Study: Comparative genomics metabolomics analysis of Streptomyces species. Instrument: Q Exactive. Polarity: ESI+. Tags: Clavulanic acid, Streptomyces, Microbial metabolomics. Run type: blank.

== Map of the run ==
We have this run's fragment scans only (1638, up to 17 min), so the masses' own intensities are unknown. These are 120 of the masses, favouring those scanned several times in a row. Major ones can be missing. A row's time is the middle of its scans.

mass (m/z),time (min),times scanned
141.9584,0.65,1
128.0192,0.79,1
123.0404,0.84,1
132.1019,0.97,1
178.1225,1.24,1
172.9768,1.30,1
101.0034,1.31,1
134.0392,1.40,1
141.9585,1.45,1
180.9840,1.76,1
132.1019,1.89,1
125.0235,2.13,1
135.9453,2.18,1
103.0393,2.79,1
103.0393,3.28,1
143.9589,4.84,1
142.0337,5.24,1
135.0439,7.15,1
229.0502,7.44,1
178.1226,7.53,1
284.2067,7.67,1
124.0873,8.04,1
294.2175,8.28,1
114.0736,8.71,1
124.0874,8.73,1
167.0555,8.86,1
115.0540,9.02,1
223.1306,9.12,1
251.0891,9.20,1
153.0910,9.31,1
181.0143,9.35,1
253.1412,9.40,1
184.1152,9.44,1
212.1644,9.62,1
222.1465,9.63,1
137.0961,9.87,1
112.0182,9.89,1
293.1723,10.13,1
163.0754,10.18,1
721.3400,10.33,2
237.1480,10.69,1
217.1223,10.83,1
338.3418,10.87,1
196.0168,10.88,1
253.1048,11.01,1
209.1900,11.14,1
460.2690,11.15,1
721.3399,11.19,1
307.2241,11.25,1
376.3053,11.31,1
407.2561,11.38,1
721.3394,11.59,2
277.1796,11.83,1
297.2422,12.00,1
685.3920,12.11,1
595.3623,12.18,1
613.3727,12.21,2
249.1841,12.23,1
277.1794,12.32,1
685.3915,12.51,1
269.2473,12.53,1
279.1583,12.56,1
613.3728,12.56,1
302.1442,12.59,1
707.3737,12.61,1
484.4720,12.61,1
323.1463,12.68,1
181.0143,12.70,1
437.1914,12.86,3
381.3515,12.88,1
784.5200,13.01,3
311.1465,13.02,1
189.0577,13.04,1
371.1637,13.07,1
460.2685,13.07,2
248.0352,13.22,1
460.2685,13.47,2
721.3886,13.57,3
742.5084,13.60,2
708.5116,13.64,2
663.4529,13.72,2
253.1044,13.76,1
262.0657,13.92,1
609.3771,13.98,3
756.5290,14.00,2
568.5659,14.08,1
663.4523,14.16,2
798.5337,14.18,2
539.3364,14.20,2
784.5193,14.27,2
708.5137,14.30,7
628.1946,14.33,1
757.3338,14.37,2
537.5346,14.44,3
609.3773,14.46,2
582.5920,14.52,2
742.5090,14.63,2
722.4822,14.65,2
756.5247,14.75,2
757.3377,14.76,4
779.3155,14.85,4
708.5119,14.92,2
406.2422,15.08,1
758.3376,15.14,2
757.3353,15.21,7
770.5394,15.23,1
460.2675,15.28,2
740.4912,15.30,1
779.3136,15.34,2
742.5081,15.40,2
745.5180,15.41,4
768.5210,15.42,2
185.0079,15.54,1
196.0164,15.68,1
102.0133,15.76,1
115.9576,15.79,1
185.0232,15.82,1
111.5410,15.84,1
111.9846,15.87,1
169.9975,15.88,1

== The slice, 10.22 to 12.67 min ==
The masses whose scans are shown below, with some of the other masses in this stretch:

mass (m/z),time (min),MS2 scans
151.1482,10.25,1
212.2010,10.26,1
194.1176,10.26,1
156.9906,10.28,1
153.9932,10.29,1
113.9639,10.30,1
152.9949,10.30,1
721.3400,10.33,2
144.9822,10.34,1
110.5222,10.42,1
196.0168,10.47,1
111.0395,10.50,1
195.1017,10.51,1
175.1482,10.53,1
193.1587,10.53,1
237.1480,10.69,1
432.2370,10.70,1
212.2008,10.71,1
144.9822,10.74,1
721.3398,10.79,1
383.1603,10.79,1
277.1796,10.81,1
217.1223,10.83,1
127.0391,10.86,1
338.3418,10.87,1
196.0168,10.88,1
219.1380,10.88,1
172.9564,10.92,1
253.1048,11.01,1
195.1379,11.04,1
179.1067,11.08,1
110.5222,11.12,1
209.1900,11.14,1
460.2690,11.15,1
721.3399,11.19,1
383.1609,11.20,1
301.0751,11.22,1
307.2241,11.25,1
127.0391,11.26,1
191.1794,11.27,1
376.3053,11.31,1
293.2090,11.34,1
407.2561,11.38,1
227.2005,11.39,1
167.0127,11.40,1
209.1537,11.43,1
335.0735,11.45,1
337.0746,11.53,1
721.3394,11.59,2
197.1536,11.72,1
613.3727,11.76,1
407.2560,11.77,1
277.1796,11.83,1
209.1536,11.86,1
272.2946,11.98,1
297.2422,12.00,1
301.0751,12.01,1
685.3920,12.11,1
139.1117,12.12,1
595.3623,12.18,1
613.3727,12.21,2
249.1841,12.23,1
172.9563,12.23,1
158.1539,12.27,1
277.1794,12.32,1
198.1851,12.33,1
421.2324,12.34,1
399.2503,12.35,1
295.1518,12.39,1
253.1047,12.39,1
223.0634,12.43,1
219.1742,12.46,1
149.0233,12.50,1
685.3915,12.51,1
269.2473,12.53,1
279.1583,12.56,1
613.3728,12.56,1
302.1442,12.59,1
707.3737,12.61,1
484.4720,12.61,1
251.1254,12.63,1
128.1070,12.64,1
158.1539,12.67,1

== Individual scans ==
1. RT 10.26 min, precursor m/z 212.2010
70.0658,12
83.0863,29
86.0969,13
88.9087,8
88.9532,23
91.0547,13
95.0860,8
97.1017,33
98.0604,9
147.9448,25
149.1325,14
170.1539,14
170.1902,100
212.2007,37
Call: C13H26NO+; most likely C13H25NO as [M+H]+. No structure assigned. Estimated probability 0.79.
Chance of each structure for C13H25NO [M+H]+: N-undec-10-enylacetamide, C=CCCCCCCCCCNC(C)=O 0.15; none of these 0.85
Peak formulas, by exact mass: m/z 70.0658 C4H8N+; m/z 83.0863 C6H11+; m/z 86.0969 C5H12N+; m/z 91.0547 C7H7+; m/z 95.0860 C7H11+; m/z 97.1017 C7H13+; m/z 98.0604 C5H8NO+; m/z 149.1325 C11H17+; m/z 170.1539 C10H20NO+ loss of C3H6; m/z 170.1902 C11H24N+ loss of C2H2O; m/z 212.2007 precursor

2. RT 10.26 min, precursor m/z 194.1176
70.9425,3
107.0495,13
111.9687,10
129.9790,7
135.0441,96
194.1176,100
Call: Tentatively (4-carboxyphenyl)methyl-trimethylazanium, C[N+](C)(C)Cc1ccc(C(=O)O)cc1 or a related isomer (C11H16NO2, [M]+). Estimated probability 0.52.
Chance of each structure for C11H16NO2 [M]+: (4-carboxyphenyl)methyl-trimethylazanium, C[N+](C)(C)Cc1ccc(C(=O)O)cc1 0.49; (3-carboxyphenyl)methyl-trimethylazanium, C[N+](C)(C)Cc1cccc(C(=O)O)c1 0.06; none of these 0.45
Peak formulas, by exact mass: m/z 107.0495 C7H7O+ loss of C4H9NO; m/z 135.0441 C8H7O2+ loss of C3H9N; m/z 194.1176 precursor

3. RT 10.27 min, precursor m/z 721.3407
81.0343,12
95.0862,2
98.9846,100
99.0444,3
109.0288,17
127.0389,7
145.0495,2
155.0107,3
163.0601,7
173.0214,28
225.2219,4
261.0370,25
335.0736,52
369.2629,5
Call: Low-mass fragments fit 127.0389 C6H7O3+, 109.0288 C6H5O2+. Formula candidates: C35H54NaO14+ 0.24.

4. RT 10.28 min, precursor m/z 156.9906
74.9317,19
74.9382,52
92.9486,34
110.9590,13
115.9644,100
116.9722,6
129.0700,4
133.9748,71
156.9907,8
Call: Reads as inorganic or metal-containing ion. Estimated probability 0.80.

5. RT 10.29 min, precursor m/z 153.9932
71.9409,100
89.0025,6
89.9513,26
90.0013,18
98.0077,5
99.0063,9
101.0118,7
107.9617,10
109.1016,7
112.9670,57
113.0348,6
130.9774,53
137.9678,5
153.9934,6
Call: Reads as inorganic or metal-containing ion. Estimated probability 0.80.

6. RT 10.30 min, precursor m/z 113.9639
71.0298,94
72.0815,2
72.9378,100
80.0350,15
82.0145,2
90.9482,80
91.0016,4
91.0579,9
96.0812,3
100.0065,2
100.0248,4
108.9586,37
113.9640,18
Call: Probably not a sample metabolite as such: iron adduct ion, FeC2H4NO+. Estimated probability 0.97.

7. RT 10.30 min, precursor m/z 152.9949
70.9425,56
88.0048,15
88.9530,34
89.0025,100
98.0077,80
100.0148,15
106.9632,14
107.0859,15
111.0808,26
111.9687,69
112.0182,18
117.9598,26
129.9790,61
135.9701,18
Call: Not annotated.

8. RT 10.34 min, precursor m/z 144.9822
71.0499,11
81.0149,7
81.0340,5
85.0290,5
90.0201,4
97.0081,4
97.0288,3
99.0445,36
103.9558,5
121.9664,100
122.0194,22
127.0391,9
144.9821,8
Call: Reads as inorganic or metal-containing ion. This scan alone may not settle the call. Estimated probability 0.78.

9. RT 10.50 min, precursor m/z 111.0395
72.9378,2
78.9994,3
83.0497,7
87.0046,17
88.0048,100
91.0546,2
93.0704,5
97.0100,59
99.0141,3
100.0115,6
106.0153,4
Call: Not annotated.

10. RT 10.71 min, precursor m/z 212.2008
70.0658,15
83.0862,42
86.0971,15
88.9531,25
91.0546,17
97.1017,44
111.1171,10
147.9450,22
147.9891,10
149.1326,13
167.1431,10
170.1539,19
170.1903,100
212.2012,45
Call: C13H26NO+; most likely C13H25NO as [M+H]+. No structure assigned. Estimated probability 0.79.
Chance of each structure for C13H25NO [M+H]+: N-undec-10-enylacetamide, C=CCCCCCCCCCNC(C)=O 0.15; none of these 0.85
Peak formulas, by exact mass: m/z 70.0658 C4H8N+; m/z 83.0862 C6H11+; m/z 86.0971 C5H12N+; m/z 91.0546 C7H7+; m/z 97.1017 C7H13+; m/z 111.1171 C8H15+; m/z 149.1326 C11H17+; m/z 167.1431 C11H19O+ loss of C2H7N; m/z 170.1539 C10H20NO+ loss of C3H6; m/z 170.1903 C11H24N+ loss of C2H2O; m/z 212.2012 precursor

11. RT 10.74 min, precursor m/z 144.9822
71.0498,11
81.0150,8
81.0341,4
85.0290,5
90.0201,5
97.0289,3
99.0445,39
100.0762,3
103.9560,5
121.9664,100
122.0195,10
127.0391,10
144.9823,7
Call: No annotation.

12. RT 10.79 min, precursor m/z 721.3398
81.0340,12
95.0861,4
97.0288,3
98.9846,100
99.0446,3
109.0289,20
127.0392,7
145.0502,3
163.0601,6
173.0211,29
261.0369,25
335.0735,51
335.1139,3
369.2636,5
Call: Low-mass fragments fit 127.0392 C6H7O3+, 109.0289 C6H5O2+, 81.0340 C5H5O+. Formula candidates: C35H54NaO14+ 0.34.

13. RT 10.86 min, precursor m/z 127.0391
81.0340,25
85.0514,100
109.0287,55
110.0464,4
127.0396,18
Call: Composition C6H7O3+; not identified further.

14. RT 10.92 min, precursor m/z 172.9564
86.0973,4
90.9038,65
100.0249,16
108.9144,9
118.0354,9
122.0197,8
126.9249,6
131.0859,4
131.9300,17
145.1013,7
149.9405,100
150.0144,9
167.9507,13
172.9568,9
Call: Reads as inorganic or metal-containing ion. Estimated probability 0.80.

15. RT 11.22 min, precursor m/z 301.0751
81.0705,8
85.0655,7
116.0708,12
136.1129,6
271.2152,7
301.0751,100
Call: Composition C18H15NaOP+; not identified further. Another ion of the same compound would help confirm this.

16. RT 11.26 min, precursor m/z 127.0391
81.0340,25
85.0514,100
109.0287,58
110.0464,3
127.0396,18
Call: Composition C6H7O3+; not identified further.

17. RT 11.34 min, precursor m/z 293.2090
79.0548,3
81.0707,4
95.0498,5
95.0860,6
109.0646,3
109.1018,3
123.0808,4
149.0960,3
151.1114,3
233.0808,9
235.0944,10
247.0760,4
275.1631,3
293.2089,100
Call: Low-mass fragments fit 109.1018 C8H13+, 95.0860 C7H11+, 79.0548 C6H7+.

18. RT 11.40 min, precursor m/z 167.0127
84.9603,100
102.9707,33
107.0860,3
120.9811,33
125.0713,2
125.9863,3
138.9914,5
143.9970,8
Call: Reads as inorganic or metal-containing ion. Estimated probability 0.80.

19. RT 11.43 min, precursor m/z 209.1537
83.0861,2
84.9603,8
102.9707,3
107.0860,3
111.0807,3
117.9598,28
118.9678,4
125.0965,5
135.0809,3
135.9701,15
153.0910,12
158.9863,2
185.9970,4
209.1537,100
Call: C13H21O2+; most likely C13H20O2 as [M+H]+. No structure assigned.

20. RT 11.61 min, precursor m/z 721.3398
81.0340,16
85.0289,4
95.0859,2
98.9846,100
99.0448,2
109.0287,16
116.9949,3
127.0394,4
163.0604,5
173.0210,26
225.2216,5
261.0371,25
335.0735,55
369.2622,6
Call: Low-mass fragments fit 163.0604 C6H11O5+, 109.0287 C6H5O2+, 81.0340 C5H5O+. Formula candidates: C35H54NaO14+ 0.31.

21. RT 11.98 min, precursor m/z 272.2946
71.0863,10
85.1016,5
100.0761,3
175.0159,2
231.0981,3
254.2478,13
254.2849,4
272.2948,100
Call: C17H38NO+; most likely C17H37NO as [M+H]+. No structure assigned.

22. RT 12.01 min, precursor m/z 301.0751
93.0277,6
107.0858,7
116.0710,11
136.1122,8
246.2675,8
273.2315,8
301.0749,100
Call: Ion formula probably C18H15NaOP+. Another ion of the same compound would help confirm this.

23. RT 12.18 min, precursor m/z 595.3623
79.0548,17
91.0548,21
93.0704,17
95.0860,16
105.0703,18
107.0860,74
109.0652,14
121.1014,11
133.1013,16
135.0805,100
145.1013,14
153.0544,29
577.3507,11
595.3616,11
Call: Ion formula probably C34H52NaO7+. Another ion of the same compound would help confirm this. Estimated probability 0.75.
Peak formulas, by exact mass: m/z 79.0548 C6H7+; m/z 91.0548 C7H7+; m/z 93.0704 C7H9+; m/z 95.0860 C7H11+; m/z 105.0703 C8H9+; m/z 107.0860 C8H11+; m/z 109.0652 C7H9O+; m/z 121.1014 C9H13+; m/z 133.1013 C10H13+; m/z 135.0805 C9H11O+; m/z 145.1013 C11H13+; m/z 153.0544 C8H9O3+; m/z 577.3507 C34H50NaO6+ loss of H2O; m/z 595.3616 precursor

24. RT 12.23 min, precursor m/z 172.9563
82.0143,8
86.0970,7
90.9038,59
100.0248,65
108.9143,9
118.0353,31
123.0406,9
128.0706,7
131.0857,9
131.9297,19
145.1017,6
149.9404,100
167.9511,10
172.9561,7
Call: Reads as inorganic or metal-containing ion. Estimated probability 0.80.

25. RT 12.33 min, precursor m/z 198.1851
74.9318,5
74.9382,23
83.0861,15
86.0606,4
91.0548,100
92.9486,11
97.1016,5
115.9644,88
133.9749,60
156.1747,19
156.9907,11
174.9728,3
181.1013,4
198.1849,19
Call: Ion formula probably C12H24NO+. Another ion of the same compound would help confirm this. Some main peaks are unassigned, so the spectrum may be mixed.

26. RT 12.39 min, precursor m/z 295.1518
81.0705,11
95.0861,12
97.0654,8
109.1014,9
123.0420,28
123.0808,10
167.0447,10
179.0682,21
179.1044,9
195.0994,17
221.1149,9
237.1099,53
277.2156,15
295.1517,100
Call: C14H24NaO5+; most likely C14H24O5 as [M+Na]+. No structure assigned. Estimated probability 0.72.
Peak formulas, by exact mass: m/z 81.0705 C6H9+; m/z 95.0861 C7H11+; m/z 97.0654 C6H9O+; m/z 109.1014 C8H13+; m/z 123.0420 C5H8NaO2+; m/z 123.0808 C8H11O+; m/z 179.0682 C8H12NaO3+; m/z 179.1044 C9H16NaO2+; m/z 195.0994 C9H16NaO3+; m/z 221.1149 C11H18NaO3+ loss of C3H6O2; m/z 237.1099 C11H18NaO4+ loss of C3H6O; m/z 295.1517 precursor

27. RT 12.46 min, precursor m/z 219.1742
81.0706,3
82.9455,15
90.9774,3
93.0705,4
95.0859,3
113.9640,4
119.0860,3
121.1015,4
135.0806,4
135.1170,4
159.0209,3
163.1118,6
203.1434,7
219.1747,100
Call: Composition C15H23O+; not identified further. Estimated probability 1.00.
Chance of each structure for C15H22O [M+H]+: Nootkatone, C=C(C)C1CCC2=CC(=O)CC(C)C2(C)C1 0.11; none of these 0.89
Peak formulas, by exact mass: m/z 81.0706 C6H9+; m/z 93.0705 C7H9+; m/z 95.0859 C7H11+; m/z 119.0860 C9H11+; m/z 121.1015 C9H13+ loss of C6H10O; m/z 135.0806 C9H11O+ loss of C6H12; m/z 135.1170 C10H15+ loss of C5H8O; m/z 163.1118 C11H15O+ loss of C4H8; m/z 203.1434 C14H19O+ loss of CH4; m/z 219.1747 precursor

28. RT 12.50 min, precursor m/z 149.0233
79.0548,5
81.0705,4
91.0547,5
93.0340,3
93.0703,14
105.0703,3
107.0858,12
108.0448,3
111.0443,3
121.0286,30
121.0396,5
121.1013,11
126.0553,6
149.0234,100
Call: Composition C8H5O3+; not identified further. Possibly formed in the source.

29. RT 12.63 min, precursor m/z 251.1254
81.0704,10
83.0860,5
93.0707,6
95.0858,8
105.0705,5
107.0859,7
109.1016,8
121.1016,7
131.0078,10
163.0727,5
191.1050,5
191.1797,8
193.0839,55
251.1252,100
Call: C12H20NaO4+; most likely C12H20O4 as [M+Na]+. No structure assigned. Estimated probability 0.85.
Peak formulas, by exact mass: m/z 81.0704 C6H9+; m/z 83.0860 C6H11+; m/z 93.0707 C7H9+; m/z 95.0858 C7H11+; m/z 105.0705 C8H9+; m/z 107.0859 C8H11+; m/z 109.1016 C8H13+; m/z 121.1016 C9H13+; m/z 163.0727 C8H12NaO2+ loss of C4H8O2; m/z 191.1050 C10H16NaO2+ loss of C2H4O2; m/z 193.0839 C9H14NaO3+ loss of C3H6O; m/z 251.1252 precursor

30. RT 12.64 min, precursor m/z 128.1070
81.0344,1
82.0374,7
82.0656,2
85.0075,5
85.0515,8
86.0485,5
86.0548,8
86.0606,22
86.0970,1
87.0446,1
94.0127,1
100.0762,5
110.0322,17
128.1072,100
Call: Ion formula probably C7H14NO+.

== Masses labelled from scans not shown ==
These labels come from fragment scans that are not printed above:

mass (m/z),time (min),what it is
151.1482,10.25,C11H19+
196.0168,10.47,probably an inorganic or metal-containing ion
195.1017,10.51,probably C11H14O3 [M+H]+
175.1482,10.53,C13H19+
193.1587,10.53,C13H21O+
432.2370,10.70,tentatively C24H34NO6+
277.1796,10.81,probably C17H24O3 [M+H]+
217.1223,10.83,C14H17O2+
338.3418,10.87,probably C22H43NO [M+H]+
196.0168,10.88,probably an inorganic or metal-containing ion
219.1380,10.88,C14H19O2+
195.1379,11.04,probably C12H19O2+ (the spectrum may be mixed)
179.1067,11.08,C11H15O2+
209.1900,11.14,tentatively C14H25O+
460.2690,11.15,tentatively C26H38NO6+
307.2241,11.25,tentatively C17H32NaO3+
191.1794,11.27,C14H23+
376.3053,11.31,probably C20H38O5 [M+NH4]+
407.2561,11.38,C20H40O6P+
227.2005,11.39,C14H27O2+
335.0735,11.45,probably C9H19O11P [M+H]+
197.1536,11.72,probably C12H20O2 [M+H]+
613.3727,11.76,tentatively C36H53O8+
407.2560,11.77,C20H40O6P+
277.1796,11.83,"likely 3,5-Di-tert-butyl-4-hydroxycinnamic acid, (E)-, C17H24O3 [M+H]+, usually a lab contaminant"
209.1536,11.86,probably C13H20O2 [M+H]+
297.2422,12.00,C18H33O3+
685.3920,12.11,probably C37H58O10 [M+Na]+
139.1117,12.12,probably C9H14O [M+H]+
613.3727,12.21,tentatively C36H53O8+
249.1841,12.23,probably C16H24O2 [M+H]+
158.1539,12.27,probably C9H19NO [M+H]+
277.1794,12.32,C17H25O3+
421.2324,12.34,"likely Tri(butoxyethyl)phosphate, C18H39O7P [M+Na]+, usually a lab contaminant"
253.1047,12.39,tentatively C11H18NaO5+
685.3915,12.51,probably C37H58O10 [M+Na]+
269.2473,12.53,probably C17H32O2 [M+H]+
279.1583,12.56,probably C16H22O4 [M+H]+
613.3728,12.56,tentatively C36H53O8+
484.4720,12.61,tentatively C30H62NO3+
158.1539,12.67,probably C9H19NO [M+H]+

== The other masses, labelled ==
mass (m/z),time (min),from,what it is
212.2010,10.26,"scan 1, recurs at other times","probably C13H25NO [M+H]+ (perhaps background, or a peak's tail)"
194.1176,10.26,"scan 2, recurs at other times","tentatively (4-carboxyphenyl)methyl-trimethylazanium or an isomer, C11H16NO2 [M]+, usually a lab contaminant (perhaps background, or a peak's tail)"
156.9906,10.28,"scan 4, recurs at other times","probably an inorganic or metal-containing ion (perhaps background, or a peak's tail)"
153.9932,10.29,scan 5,probably an inorganic or metal-containing ion
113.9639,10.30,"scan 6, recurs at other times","probably an iron adduct ion (perhaps background, or a peak's tail)"
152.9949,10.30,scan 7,unknown
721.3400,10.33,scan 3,unknown
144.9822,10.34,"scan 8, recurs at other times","probably an inorganic or metal-containing ion (perhaps background, or a peak's tail)"
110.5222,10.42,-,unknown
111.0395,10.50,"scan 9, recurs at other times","unknown (perhaps background, or a peak's tail)"
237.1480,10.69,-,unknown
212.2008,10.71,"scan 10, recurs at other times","probably C13H25NO [M+H]+ (perhaps background, or a peak's tail)"
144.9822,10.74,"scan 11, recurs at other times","unknown (perhaps background, or a peak's tail)"
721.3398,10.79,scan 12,unknown
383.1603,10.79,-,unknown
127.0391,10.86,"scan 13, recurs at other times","probably C6H7O3+ (perhaps background, or a peak's tail)"
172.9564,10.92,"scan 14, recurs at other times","probably an inorganic or metal-containing ion (perhaps background, or a peak's tail)"
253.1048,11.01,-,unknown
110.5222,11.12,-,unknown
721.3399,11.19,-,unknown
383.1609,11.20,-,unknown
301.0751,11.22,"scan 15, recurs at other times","probably C18H15NaOP+ (perhaps background, or a peak's tail)"
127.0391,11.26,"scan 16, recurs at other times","probably C6H7O3+ (perhaps background, or a peak's tail)"
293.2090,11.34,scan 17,unknown
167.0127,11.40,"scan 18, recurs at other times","probably an inorganic or metal-containing ion (perhaps background, or a peak's tail)"
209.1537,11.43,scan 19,probably C13H20O2 [M+H]+
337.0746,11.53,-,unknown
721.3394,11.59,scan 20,unknown
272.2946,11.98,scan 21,probably C17H37NO [M+H]+
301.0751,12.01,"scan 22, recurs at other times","tentatively C18H15NaOP+ (perhaps background, or a peak's tail)"
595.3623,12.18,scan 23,tentatively C34H52NaO7+
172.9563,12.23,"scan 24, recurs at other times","probably an inorganic or metal-containing ion (perhaps background, or a peak's tail)"
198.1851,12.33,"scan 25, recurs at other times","tentatively C12H24NO+ (the spectrum may be mixed) (perhaps background, or a peak's tail)"
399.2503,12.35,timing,"probably [M+H]+ of the molecule that gives 421.2324 (likely Tri(butoxyethyl)phosphate), usually a lab contaminant"
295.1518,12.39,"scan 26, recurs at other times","probably C14H24O5 [M+Na]+ (perhaps background, or a peak's tail)"
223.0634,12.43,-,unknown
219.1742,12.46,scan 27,C15H23O+
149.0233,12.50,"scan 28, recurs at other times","probably C8H5O3+ (perhaps background, or a peak's tail)"
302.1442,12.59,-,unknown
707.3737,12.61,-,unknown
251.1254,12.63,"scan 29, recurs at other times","probably C12H20O4 [M+Na]+ (perhaps background, or a peak's tail)"
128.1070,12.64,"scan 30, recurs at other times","tentatively C7H14NO+ (perhaps background, or a peak's tail)"

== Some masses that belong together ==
- At 12.34 min, 2 masses probably come from one molecule, likely Tri(butoxyethyl)phosphate (C18H39O7P), usually a lab contaminant: 421.2324 [M+Na]+ and 399.2503 [M+H]+.